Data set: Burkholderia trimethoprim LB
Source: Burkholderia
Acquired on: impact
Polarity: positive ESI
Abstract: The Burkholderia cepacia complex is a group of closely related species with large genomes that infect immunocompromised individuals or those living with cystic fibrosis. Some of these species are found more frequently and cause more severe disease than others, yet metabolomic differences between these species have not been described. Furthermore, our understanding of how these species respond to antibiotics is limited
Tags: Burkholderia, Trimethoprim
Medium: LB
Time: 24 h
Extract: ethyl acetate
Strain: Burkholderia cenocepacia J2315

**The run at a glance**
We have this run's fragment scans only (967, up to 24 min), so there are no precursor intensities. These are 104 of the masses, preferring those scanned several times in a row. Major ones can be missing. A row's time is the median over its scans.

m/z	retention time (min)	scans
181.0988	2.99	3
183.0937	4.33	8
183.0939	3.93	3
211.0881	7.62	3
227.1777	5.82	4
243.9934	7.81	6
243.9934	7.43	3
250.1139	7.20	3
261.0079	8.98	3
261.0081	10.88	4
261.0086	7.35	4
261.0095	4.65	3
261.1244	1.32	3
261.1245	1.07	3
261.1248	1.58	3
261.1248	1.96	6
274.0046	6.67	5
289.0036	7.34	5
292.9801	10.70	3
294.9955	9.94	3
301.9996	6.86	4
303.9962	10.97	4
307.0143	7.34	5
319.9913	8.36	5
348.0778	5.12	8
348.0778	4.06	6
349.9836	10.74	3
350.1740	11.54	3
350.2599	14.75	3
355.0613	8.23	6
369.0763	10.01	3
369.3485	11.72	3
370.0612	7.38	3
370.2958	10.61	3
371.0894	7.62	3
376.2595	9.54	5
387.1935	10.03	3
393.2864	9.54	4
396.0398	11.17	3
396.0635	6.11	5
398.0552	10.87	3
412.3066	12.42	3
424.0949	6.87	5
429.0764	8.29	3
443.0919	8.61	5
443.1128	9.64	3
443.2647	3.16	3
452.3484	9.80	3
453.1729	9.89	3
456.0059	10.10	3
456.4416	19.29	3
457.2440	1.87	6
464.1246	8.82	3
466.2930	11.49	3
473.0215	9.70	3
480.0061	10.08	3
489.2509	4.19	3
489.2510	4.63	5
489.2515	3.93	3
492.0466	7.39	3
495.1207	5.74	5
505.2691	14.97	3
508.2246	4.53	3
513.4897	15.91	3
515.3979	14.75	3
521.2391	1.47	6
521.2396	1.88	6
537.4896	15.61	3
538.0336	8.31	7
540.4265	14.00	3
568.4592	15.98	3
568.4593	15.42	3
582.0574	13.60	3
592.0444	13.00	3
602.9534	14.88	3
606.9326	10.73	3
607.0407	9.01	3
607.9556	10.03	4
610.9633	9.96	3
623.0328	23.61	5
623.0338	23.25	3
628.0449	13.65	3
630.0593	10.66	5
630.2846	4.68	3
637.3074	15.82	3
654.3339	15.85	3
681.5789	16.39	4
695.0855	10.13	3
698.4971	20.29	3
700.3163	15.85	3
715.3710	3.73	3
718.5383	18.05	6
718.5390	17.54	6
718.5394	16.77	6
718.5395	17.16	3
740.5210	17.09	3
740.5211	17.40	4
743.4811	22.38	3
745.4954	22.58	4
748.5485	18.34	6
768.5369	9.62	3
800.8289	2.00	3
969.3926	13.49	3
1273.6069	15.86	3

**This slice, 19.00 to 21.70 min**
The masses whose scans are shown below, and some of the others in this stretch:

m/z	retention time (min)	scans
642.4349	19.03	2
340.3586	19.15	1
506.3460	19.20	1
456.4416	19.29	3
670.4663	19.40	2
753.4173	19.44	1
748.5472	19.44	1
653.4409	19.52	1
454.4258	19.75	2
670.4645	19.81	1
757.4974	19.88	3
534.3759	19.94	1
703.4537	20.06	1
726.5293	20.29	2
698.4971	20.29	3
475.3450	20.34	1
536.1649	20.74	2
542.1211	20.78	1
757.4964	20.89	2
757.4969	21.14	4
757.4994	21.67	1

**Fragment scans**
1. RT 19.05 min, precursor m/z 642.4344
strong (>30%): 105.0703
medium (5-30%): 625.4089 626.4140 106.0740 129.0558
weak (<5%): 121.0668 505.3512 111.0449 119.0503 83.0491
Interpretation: Best ion formula, uncertain: C38H60NO7+.
Peak formulas, by exact mass: 625.4089 = C38H57O7+ (NH3 lost) | 505.3512 = C30H49O6+ (C8H11NO lost) | 129.0558 = C6H9O3+ | 121.0668 = C8H9O+ | 111.0449 = C6H7O2+ | 105.0703 = C8H9+
Ranked candidates for C38H56O7 [M+NH4]+: CCCCCCCCCCCCCCCC(=O)OCC(O)C1OC(c2ccc(C)cc2)OC2COC(c3ccc(C)cc3)OC21 (in silico) (0.16) | none of these (0.84)

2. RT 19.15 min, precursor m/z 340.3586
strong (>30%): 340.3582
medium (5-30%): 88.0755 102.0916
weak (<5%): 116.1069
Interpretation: Tentatively Docosanamide, CCCCCCCCCCCCCCCCCCCCCC(N)=O or a related isomer (C22H45NO, [M+H]+). Likely class: Fatty Acyls.
Peak formulas, by exact mass: 340.3582 = C22H46NO+ (precursor) | 116.1069 = C6H14NO+ | 102.0916 = C5H12NO+ | 88.0755 = C4H10NO+

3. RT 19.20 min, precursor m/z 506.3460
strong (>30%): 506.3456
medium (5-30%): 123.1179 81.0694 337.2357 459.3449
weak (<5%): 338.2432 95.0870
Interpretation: Best ion formula, uncertain: C27H49NNaO6+.
Peak formulas, by exact mass: 506.3456 = C27H49NNaO6+ (precursor) | 123.1179 = C9H15+ | 95.0870 = C7H11+

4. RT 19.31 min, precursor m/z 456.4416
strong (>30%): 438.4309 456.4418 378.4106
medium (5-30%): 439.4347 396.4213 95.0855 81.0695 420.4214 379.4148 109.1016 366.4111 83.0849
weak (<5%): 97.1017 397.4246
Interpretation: Likely the lipid Cer 28:0;O2 (C28H57NO3, [M+H]+).
Peak formulas, by exact mass: 456.4418 = C28H58NO3+ (precursor) | 438.4309 = C28H56NO2+ (H2O lost) | 420.4214 = C28H54NO+ (2 H2O lost) | 396.4213 = C26H54NO+ (C2H4O2 lost) | 378.4106 = C26H52N+ (C2H6O3 lost) | 366.4111 = C25H52N+ (C3H6O3 lost) | 109.1016 = C8H13+ | 97.1017 = C7H13+ | 95.0855 = C7H11+ | 83.0849 = C6H11+ | 81.0695 = C6H9+

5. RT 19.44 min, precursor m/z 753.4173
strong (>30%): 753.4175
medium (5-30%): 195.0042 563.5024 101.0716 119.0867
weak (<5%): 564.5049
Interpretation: Likely siloxane background ion. A better scan would help confirm this.

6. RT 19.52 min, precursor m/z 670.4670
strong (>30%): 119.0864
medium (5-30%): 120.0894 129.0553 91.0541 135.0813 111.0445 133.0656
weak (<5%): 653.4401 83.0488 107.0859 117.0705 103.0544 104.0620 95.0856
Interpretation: Best ion formula, uncertain: C40H64NO7+.
Peak formulas, by exact mass: 653.4401 = C40H61O7+ (NH3 lost) | 135.0813 = C9H11O+ | 133.0656 = C9H9O+ | 129.0553 = C6H9O3+ | 119.0864 = C9H11+ | 111.0445 = C6H7O2+ | 91.0541 = C7H7+ | 83.0488 = C5H7O+

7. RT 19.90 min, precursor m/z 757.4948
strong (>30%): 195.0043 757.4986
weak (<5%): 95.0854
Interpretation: Likely formula C39H75O10P ([M+Na]+, ion C39H75NaO10P+).

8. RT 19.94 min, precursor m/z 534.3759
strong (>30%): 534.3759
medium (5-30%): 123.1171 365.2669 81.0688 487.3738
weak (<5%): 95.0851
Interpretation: Best ion formula, uncertain: C29H53NNaO6+.
Peak formulas, by exact mass: 534.3759 = C29H53NNaO6+ (precursor) | 123.1171 = C9H15+

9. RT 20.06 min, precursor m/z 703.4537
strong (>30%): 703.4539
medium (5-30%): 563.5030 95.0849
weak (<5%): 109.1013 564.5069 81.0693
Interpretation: Best ion formula, uncertain: C42H64NaO7+. A better scan would help confirm this.

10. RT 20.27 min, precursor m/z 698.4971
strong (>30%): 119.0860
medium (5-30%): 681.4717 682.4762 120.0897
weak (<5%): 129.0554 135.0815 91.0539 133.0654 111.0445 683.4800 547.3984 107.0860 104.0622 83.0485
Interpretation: Likely formula C42H64O7 ([M+NH4]+, ion C42H68NO7+).
Peak formulas, by exact mass: 681.4717 = C42H65O7+ (NH3 lost) | 129.0554 = C6H9O3+ | 119.0860 = C9H11+
Ranked candidates for C42H64O7 [M+NH4]+: CCCCCCCCCCCCCCCCCC(=O)OCC(O)C1OC(c2ccc(C)c(C)c2)OC2COC(c3ccc(C)c(C)c3)OC21 (0.33) | none of these (0.67)

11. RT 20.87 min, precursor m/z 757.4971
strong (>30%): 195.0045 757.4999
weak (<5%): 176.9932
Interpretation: Likely formula C39H75O10P ([M+Na]+, ion C39H75NaO10P+). Likely class: Glycerophospholipids.
Peak formulas, by exact mass: 757.4999 = C39H75NaO10P+ (precursor) | 176.9932 = C3H7NaO5P+

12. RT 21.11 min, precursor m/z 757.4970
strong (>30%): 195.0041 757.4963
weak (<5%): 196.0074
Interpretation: Likely formula C39H75O10P ([M+Na]+, ion C39H75NaO10P+).

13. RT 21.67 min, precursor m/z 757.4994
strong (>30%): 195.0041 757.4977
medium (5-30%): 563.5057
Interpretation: Likely formula C39H75O10P ([M+Na]+, ion C39H75NaO10P+). Likely class: Glycerophospholipids.

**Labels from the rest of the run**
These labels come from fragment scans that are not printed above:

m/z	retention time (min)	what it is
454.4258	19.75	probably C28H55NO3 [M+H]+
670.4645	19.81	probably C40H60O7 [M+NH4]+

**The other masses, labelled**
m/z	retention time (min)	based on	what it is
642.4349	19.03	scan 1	tentatively C38H60NO7+
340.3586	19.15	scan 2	tentatively Docosanamide or an isomer, C22H45NO [M+H]+, usually a lab contaminant
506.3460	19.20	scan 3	tentatively C27H49NNaO6+
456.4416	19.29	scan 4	likely Cer 28:0;O2, C28H57NO3 [M+H]+
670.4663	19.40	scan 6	tentatively C40H64NO7+
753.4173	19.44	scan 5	probably a siloxane background ion
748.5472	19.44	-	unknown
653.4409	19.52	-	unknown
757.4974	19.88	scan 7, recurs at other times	probably C39H75O10P [M+Na]+ (perhaps background, or a peak's tail)
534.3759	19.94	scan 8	tentatively C29H53NNaO6+
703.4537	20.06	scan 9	tentatively C42H64NaO7+
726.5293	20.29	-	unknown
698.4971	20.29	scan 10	probably C42H64O7 [M+NH4]+
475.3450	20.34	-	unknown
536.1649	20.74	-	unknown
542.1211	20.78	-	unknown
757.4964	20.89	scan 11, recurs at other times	probably C39H75O10P [M+Na]+ (perhaps background, or a peak's tail)
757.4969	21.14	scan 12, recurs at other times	probably C39H75O10P [M+Na]+ (perhaps background, or a peak's tail)
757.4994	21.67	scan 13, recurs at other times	probably C39H75O10P [M+Na]+ (perhaps background, or a peak's tail)